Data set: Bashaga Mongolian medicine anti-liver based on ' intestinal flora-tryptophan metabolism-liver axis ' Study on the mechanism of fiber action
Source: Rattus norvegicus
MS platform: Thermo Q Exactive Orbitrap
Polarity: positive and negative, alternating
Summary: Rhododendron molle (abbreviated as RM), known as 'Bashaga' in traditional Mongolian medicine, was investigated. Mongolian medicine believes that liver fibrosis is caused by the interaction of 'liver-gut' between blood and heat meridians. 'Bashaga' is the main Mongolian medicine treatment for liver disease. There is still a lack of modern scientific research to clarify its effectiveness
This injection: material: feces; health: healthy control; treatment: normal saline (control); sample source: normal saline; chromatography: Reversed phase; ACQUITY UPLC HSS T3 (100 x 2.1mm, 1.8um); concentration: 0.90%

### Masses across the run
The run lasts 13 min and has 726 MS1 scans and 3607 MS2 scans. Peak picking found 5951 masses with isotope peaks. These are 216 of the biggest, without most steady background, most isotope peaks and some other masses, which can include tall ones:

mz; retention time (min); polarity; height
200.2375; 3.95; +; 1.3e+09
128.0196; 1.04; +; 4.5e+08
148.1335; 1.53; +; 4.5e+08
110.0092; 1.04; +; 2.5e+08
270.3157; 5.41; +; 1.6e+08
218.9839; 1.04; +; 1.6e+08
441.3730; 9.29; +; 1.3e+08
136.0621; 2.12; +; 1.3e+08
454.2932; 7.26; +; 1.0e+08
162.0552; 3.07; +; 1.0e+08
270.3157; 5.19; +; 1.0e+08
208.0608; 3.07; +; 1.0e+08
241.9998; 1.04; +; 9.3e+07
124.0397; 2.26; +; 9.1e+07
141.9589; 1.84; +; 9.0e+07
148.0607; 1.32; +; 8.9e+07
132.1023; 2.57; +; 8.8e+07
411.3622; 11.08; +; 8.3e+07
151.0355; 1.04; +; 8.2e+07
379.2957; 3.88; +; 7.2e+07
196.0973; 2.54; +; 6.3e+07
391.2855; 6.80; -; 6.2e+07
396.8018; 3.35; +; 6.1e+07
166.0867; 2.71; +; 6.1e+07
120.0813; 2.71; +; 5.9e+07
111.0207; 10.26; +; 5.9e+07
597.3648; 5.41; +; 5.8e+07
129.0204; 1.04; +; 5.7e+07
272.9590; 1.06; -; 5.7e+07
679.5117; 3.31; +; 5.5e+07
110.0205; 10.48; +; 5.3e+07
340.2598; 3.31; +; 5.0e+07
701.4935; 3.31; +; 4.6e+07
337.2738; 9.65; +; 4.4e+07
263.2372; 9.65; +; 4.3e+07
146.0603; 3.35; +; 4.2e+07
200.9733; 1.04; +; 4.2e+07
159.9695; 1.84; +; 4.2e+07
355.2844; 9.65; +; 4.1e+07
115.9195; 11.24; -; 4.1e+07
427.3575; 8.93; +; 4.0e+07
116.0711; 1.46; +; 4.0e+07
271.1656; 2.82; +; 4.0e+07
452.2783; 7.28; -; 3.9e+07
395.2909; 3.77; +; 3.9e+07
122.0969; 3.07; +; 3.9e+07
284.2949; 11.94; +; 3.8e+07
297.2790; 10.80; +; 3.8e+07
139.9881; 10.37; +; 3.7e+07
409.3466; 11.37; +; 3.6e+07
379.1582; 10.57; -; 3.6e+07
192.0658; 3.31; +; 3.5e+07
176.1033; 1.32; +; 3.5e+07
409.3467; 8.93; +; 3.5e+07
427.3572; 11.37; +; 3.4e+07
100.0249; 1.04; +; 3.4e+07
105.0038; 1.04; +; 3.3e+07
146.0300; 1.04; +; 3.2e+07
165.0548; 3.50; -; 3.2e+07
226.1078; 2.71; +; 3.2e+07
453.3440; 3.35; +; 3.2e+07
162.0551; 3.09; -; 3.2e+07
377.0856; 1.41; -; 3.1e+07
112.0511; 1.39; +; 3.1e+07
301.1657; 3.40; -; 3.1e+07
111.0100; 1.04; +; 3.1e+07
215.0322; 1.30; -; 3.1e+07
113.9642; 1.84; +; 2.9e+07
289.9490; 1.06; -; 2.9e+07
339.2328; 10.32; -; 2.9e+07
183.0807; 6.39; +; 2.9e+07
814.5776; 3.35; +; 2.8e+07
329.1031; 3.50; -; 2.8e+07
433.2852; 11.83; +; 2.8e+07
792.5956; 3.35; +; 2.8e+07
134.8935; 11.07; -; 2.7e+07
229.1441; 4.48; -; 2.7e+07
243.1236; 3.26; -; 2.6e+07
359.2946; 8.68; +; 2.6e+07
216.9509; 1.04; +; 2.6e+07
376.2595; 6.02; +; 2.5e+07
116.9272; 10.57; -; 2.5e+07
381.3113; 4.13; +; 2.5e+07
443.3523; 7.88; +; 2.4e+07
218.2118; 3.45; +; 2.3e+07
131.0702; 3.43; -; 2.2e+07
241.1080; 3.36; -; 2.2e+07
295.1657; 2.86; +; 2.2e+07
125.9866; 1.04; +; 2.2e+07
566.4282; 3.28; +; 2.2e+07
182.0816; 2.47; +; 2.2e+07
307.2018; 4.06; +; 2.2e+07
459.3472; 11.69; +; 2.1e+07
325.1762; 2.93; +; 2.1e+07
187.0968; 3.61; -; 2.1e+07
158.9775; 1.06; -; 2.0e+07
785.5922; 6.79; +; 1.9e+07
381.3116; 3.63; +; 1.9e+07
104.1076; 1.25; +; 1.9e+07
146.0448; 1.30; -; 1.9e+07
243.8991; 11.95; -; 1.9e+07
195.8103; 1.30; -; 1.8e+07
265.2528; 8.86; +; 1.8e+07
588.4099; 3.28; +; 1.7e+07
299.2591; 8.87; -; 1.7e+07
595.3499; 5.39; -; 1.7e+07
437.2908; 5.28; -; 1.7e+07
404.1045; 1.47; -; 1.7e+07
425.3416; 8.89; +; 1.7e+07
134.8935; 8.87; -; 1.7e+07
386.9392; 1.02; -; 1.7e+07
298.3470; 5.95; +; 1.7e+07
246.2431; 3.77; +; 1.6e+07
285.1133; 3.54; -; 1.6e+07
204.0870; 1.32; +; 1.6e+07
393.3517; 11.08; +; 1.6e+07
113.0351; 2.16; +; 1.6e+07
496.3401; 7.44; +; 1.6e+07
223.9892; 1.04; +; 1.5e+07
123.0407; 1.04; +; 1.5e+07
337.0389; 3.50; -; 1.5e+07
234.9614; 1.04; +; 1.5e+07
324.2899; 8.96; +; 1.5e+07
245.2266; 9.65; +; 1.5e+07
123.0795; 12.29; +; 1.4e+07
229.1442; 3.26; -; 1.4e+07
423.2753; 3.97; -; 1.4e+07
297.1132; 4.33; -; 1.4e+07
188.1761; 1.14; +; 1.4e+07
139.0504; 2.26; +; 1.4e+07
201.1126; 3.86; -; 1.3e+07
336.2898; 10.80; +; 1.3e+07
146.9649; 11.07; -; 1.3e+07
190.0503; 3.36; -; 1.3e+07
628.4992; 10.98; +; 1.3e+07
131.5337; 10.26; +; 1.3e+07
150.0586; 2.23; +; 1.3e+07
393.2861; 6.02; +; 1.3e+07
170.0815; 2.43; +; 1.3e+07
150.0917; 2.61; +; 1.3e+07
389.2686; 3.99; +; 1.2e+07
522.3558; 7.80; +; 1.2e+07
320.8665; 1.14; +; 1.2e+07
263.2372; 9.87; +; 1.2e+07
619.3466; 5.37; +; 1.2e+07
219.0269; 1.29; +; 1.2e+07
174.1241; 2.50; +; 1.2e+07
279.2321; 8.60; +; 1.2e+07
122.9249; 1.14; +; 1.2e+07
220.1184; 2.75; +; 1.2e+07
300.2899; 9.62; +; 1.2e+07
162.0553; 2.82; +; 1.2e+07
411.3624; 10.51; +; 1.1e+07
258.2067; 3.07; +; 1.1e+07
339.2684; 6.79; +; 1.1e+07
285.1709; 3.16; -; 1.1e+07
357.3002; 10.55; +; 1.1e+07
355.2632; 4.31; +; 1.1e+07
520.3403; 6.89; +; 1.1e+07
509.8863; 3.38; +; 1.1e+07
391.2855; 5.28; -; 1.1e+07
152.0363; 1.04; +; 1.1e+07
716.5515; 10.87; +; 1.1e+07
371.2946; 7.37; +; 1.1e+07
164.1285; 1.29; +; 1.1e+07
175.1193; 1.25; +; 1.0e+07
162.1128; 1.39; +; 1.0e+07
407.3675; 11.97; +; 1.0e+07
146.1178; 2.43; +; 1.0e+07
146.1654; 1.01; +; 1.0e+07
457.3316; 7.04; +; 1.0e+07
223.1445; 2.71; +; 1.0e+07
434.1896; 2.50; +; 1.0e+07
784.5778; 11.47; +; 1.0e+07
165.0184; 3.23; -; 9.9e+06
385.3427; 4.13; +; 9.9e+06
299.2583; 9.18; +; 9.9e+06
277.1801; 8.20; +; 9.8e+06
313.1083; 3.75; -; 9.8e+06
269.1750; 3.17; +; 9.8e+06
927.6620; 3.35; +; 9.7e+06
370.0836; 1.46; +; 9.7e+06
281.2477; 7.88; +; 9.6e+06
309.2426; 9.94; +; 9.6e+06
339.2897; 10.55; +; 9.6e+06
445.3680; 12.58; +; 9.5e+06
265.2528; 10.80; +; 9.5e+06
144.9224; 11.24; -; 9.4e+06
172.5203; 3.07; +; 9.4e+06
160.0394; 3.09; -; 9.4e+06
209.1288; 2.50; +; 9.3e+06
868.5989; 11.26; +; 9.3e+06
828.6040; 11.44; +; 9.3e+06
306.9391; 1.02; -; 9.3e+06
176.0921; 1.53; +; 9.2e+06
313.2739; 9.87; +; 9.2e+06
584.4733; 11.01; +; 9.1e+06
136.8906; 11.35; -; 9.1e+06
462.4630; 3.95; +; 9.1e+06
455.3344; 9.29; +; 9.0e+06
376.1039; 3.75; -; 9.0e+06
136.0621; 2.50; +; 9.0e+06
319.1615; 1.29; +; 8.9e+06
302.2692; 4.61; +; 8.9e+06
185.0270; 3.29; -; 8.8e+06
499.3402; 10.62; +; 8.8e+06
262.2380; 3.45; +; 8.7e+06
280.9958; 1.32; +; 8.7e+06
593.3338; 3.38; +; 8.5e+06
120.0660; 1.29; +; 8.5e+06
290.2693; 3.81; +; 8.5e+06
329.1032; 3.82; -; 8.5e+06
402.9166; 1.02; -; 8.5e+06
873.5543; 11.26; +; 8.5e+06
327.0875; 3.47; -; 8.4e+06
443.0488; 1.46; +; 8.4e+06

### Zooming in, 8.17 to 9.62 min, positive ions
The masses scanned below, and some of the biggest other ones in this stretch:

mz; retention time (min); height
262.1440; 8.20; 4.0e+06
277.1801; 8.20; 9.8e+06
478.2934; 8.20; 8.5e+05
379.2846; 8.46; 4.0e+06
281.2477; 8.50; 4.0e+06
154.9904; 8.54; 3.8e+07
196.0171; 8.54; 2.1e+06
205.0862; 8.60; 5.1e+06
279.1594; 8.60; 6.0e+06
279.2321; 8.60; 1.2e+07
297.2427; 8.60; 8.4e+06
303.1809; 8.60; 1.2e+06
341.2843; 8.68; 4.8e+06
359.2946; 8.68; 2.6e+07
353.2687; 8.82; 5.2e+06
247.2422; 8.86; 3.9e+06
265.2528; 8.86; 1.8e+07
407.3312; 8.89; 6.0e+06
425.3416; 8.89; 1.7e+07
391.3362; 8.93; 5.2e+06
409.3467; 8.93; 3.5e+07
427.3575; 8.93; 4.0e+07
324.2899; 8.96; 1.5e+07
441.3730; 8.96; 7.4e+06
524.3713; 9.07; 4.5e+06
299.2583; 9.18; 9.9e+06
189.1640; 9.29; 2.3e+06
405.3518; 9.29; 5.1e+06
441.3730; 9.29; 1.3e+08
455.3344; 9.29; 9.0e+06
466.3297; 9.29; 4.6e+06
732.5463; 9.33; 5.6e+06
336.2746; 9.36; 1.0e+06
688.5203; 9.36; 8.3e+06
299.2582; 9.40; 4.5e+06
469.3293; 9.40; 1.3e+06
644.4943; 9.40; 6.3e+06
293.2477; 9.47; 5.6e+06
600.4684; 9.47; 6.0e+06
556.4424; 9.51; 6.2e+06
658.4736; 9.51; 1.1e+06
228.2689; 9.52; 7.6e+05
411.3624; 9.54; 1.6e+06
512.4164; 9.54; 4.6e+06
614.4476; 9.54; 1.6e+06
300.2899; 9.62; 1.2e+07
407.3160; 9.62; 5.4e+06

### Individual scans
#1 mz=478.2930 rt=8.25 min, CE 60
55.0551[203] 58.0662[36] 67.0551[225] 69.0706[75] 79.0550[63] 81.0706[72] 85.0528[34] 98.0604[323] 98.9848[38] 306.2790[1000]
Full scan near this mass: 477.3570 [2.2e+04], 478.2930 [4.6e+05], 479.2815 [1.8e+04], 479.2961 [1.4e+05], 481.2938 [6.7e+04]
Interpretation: Composition C23H45NO7P+; not identified further.

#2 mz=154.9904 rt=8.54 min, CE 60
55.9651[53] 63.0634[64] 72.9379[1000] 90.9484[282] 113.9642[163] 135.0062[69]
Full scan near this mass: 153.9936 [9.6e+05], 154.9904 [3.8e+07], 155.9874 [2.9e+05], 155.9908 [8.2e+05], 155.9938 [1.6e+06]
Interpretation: Likely inorganic or metal-containing ion.

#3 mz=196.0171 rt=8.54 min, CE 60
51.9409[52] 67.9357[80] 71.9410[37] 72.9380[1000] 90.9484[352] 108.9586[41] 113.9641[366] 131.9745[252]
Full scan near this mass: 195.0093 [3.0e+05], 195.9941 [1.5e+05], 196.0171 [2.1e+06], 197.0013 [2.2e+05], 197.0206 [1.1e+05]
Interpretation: Likely inorganic or metal-containing ion.

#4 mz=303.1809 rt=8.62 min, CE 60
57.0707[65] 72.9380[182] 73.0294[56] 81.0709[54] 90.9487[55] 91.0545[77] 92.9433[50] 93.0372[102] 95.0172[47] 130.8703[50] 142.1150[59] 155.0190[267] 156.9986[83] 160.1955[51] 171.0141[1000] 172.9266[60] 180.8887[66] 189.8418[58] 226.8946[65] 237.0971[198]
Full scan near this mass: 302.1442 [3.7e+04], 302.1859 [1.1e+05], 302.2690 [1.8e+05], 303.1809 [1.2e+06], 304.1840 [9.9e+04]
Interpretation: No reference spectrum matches. No confident formula. Low-mass fragments fit 91.0545 C7H7+, 73.0294 C3H5O2+, 57.0707 C4H9+.

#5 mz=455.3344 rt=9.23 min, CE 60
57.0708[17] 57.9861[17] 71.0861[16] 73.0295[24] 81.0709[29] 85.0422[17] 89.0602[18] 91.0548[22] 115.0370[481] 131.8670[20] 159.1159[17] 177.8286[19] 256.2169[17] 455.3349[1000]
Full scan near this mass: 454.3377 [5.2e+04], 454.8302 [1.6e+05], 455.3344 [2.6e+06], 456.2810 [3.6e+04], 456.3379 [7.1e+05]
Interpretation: Best ion formula, uncertain: C24H48NaO6+.
Peaks:
73.0295 C3H5O2+
81.0709 C6H9+
91.0548 C7H7+
115.0370 C3H8NaO3+
455.3349 C24H48NaO6+ (precursor)

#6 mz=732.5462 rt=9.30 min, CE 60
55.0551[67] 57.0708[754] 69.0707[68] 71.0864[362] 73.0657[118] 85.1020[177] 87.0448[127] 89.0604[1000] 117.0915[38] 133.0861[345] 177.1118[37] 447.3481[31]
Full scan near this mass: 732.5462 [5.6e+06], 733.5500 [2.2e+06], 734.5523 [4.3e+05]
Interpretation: C36H78NO13+; most likely C36H74O13 as [M+NH4]+. No structure assigned.
Peaks:
55.0551 C4H7+
57.0708 C4H9+
69.0707 C5H9+
71.0864 C5H11+
73.0657 C4H9O+
85.1020 C6H13+
87.0448 C4H7O2+
89.0604 C4H9O2+
133.0861 C6H13O3+
Structure candidates for C36H74O13 [M+NH4]+, most likely first:
46% CCCCCCCCCCCCOCCOCCOCCOCCOCCOCCOCCOCCOCCOCCOCCOCCO
54% something else

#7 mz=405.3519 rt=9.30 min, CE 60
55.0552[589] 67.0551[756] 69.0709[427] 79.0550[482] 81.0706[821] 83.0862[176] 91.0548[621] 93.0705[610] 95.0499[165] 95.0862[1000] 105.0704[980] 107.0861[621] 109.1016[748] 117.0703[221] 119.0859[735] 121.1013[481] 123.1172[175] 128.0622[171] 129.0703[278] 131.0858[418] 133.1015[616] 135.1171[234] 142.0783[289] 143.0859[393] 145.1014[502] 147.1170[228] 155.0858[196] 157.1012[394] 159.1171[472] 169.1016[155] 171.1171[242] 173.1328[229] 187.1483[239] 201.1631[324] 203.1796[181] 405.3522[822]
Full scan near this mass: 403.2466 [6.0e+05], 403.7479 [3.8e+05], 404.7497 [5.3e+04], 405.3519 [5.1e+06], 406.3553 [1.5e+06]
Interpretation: Best ion formula, uncertain: C30H45+.
Peaks:
55.0552 C4H7+
67.0551 C5H7+
69.0709 C5H9+
79.0550 C6H7+
81.0706 C6H9+
83.0862 C6H11+
91.0548 C7H7+
93.0705 C7H9+
95.0862 C7H11+
105.0704 C8H9+
107.0861 C8H11+
109.1016 C8H13+
117.0703 C9H9+
119.0859 C9H11+
121.1013 C9H13+
123.1172 C9H15+
128.0622 C10H8+•
129.0703 C10H9+
131.0858 C10H11+
133.1015 C10H13+
135.1171 C10H15+
142.0783 C11H10+•
143.0859 C11H11+
145.1014 C11H13+
147.1170 C11H15+
155.0858 C12H11+
157.1012 C12H13+
159.1171 C12H15+
169.1016 C13H13+
171.1171 C13H15+
173.1328 C13H17+
187.1483 C14H19+
203.1796 C15H23+
405.3522 C30H45+ (precursor)

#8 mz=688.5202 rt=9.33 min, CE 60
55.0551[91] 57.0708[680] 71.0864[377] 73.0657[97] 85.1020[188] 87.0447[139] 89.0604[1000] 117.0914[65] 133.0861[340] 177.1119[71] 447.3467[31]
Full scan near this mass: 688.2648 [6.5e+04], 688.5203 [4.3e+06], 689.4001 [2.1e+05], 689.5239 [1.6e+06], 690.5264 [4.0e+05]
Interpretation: [M+NH4]+ of C34H70O12; a weak lead is CCCCCCCCCCCCOCCOCCOCCOCCOCCOCCOCCOCCOCCOCCOCCO or something close to it.
Peaks:
55.0551 C4H7+
57.0708 C4H9+
71.0864 C5H11+
73.0657 C4H9O+
85.1020 C6H13+
87.0447 C4H7O2+
89.0604 C4H9O2+
117.0914 C6H13O2+
133.0861 C6H13O3+

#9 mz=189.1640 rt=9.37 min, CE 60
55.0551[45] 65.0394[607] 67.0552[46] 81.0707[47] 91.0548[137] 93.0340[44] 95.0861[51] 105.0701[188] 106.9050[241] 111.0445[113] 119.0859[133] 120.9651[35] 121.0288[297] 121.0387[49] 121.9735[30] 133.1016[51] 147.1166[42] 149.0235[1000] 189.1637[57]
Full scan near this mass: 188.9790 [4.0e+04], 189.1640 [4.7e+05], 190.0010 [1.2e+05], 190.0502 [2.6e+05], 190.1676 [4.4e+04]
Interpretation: Composition C14H21+; not identified further. A better scan would help confirm this. Some main peaks are unassigned, so the spectrum may be mixed.

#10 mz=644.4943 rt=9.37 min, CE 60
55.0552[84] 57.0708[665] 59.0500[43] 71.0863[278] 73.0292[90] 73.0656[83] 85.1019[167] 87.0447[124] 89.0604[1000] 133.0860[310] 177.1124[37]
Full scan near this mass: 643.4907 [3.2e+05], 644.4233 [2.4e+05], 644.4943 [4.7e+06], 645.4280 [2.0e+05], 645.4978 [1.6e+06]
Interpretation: [M+NH4]+ of C32H66O11; a weak lead is CCCCCCCCCCCCOCCOCCOCCOCCOCCOCCOCCOCCOCCOCCO or something close to it. Likely class: Organooxygen compounds.
Peaks:
55.0552 C4H7+
57.0708 C4H9+
59.0500 C3H7O+
71.0863 C5H11+
73.0292 C3H5O2+
73.0656 C4H9O+
85.1019 C6H13+
87.0447 C4H7O2+
89.0604 C4H9O2+
133.0860 C6H13O3+

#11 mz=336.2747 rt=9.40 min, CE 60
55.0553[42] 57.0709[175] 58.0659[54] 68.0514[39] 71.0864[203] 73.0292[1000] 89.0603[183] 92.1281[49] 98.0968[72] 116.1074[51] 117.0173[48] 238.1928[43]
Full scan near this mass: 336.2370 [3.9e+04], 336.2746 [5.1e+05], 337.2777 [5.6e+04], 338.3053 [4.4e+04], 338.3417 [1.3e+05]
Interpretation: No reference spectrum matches. Candidate ion formulas, none certain: C17H38NO5+, score 0.86. Under C17H38NO5+: assigned ions: 73.0292 C3H5O2+, 71.0864 C5H11+, 57.0709 C4H9+, 55.0553 C4H7+.

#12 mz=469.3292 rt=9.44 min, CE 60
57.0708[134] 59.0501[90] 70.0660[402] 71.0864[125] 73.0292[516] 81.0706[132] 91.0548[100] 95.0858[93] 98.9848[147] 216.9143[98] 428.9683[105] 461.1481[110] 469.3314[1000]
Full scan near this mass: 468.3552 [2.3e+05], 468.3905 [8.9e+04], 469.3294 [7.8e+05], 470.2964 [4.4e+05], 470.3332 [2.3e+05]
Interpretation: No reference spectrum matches. Candidate ion formulas, none certain: C25H45N2O6+, score 0.09. Low-mass fragments fit 95.0858 C7H11+, 91.0548 C7H7+, 81.0706 C6H9+, 73.0292 C3H5O2+, 71.0864 C5H11+, 70.0660 C4H8N+. Commonly read as 91.0548 (benzyl or tropylium), 70.0660 (proline immonium), though other structures fit.

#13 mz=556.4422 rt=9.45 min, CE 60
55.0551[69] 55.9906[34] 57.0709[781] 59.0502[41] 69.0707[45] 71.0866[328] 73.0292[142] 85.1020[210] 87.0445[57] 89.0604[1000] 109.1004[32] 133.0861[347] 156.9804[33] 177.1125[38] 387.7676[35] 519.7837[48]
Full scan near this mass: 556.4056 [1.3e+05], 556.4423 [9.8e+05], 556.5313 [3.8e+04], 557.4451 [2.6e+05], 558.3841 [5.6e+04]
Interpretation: [M+NH4]+ of C28H58O9; probably Octaethylene glycol monododecyl ether, CCCCCCCCCCCCOCCOCCOCCOCCOCCOCCOCCOCCO or a near isomer. Likely class: Organooxygen compounds.
Peaks:
55.0551 C4H7+
57.0709 C4H9+
59.0502 C3H7O+
69.0707 C5H9+
71.0866 C5H11+
73.0292 C3H5O2+
85.1020 C6H13+
87.0445 C4H7O2+
89.0604 C4H9O2+
133.0861 C6H13O3+

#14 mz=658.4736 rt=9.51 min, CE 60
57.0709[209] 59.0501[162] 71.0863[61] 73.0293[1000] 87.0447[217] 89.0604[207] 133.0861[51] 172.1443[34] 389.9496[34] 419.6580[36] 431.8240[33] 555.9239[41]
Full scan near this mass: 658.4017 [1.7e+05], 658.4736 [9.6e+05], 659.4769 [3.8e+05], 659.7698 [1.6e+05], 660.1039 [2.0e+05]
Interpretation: Best ion formula, uncertain: C32H68NO12+. The call may need more than this one scan.
Peaks:
57.0709 C4H9+
59.0501 C3H7O+
71.0863 C5H11+
73.0293 C3H5O2+
87.0447 C4H7O2+
89.0604 C4H9O2+
133.0861 C6H13O3+
Structure candidates for C32H64O12 [M+NH4]+, most likely first:
6% CCCCCCCCCCCCOCCOCCOCCOCCOCCOCCOCCOCCOCCOCC(=O)O
5% CCCCCCCCOCCOCCOCCOCCOCCOCCOCCOCCOCCOCC(=O)OC(C)(C)C
89% something else

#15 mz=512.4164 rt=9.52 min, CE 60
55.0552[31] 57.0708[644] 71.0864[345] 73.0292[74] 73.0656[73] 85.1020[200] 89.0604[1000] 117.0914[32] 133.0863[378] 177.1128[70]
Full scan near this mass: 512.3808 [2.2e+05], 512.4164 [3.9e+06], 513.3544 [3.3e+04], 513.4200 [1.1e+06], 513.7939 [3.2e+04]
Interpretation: [M+NH4]+ of C26H54O8; a weak lead is Dodecylheptaglycol, CCCCCCCCCCCCOCCOCCOCCOCCOCCOCCOCCO or something close to it. Likely class: Organooxygen compounds.
Peaks:
57.0708 C4H9+
71.0864 C5H11+
73.0292 C3H5O2+
73.0656 C4H9O+
85.1020 C6H13+
89.0604 C4H9O2+
133.0863 C6H13O3+
177.1128 C8H17O4+

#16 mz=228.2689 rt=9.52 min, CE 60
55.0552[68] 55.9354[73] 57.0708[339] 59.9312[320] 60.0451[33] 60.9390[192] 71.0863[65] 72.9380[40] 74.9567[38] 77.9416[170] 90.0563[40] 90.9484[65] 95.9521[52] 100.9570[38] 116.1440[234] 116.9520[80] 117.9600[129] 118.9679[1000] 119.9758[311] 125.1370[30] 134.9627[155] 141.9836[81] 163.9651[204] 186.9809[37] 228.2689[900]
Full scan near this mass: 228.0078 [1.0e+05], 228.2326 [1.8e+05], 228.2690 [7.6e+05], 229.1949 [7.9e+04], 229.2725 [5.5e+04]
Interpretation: Best ion formula, uncertain: C15H34N+. Some main peaks are unassigned, so the spectrum may be mixed.

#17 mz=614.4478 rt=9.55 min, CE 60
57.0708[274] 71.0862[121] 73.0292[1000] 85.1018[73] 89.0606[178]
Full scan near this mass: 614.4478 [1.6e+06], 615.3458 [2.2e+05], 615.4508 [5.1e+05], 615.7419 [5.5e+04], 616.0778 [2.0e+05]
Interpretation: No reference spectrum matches. Candidate ion formulas, none certain: C30H64NO11+, score 0.73. The first would be C30H60O11 as [M+NH4]+. Under C30H64NO11+: peaks explained: 89.0606 C4H9O2+, 85.1018 C6H13+, 73.0292 C3H5O2+, 71.0862 C5H11+, 57.0708 C4H9+.

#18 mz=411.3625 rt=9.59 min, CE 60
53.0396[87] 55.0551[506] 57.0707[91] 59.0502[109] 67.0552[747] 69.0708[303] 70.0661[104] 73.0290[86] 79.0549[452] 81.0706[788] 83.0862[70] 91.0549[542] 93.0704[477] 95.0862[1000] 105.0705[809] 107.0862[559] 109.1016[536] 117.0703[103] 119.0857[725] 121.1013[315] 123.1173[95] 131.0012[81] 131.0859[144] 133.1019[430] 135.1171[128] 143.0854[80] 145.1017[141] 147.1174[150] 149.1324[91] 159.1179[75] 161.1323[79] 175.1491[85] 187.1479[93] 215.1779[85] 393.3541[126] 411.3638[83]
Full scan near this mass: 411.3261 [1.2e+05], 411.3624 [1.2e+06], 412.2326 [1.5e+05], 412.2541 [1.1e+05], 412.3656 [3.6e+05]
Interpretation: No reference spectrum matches. No confident formula. Precursor loses H2O to 393.3541. Low-mass fragments fit 159.1179 C12H15+, 147.1174 C11H15+, 145.1017 C11H13+, 135.1171 C10H15+, 133.1019 C10H13+, 131.0859 C10H11+, 123.1173 C9H15+, 121.1013 C9H13+, 119.0857 C9H11+, 117.0703 C9H9+, 109.1016 C8H13+, 107.0862 C8H11+, 105.0705 C8H9+, 95.0862 C7H11+, 93.0704 C7H9+, 91.0549 C7H7+, 83.0862 C6H11+, 81.0706 C6H9+, 79.0549 C6H7+, 73.0290 C3H5O2+, 70.0661 C4H8N+, 69.0708 C5H9+, 67.0552 C5H7+, 57.0707 C4H9+. Commonly read as 91.0549 (benzyl or tropylium), though other structures fit.

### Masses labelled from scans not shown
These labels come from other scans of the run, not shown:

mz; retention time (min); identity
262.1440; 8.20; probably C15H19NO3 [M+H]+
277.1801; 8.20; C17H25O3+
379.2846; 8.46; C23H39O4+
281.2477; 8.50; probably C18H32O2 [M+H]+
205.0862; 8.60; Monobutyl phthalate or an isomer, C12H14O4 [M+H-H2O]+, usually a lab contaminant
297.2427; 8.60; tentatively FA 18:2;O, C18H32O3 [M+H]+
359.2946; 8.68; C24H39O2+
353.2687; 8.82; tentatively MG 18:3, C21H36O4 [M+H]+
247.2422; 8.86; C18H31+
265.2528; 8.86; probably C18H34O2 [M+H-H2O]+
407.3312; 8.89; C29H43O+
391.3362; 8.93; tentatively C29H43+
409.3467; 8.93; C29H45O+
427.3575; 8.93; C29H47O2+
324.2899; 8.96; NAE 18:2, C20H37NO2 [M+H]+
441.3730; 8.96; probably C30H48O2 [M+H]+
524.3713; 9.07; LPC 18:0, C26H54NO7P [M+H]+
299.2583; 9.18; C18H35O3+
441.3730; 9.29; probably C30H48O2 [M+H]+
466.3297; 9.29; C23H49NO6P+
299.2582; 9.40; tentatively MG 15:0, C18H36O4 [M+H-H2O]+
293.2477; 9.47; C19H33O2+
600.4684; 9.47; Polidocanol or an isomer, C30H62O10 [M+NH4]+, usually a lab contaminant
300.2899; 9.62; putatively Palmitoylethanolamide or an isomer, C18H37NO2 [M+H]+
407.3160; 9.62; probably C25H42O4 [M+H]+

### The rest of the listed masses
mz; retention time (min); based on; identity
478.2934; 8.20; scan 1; probably C23H45NO7P+
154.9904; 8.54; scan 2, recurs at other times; probably an inorganic or metal-containing ion (perhaps background, or a peak's tail)
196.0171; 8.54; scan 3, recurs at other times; probably an inorganic or metal-containing ion (perhaps background, or a peak's tail)
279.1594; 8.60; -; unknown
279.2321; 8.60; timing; probably [M+H-H2O]+ of the molecule that gives 297.2427 (tentatively FA 18:2;O)
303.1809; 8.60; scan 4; unknown
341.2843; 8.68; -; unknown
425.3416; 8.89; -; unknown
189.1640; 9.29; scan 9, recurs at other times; probably C14H21+ (the spectrum may be mixed) (perhaps background, or a peak's tail)
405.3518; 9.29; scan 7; tentatively C30H45+
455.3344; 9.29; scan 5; tentatively C24H48NaO6+
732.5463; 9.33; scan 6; probably C36H74O13 [M+NH4]+, in a PEG-type series, so probably a contaminant
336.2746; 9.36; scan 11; unknown
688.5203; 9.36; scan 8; tentatively CCCCCCCCCCCCOCCOCCOCCOCCOCCOCCOCCOCCOCCOCCOCCO or an isomer, C34H70O12 [M+NH4]+, usually a lab contaminant
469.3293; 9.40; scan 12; unknown
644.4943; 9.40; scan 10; tentatively CCCCCCCCCCCCOCCOCCOCCOCCOCCOCCOCCOCCOCCOCCO or an isomer, C32H66O11 [M+NH4]+, usually a lab contaminant
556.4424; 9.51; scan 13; likely Octaethylene glycol monododecyl ether or an isomer, C28H58O9 [M+NH4]+, usually a lab contaminant
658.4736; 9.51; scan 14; tentatively C32H68NO12+
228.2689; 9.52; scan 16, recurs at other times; tentatively C15H34N+ (the spectrum may be mixed) (perhaps background, or a peak's tail)
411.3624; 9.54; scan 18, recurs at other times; unknown (perhaps background, or a peak's tail)
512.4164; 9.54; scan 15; tentatively Dodecylheptaglycol or an isomer, C26H54O8 [M+NH4]+, usually a lab contaminant
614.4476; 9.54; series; likely a PEG-type polymer or detergent, in a series with steps of C2H4O

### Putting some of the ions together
- At 8.60 min, 2 masses probably come from one molecule, tentatively FA 18:2;O (C18H32O3): 297.2427 [M+H]+ and 279.2321 [M+H-H2O]+.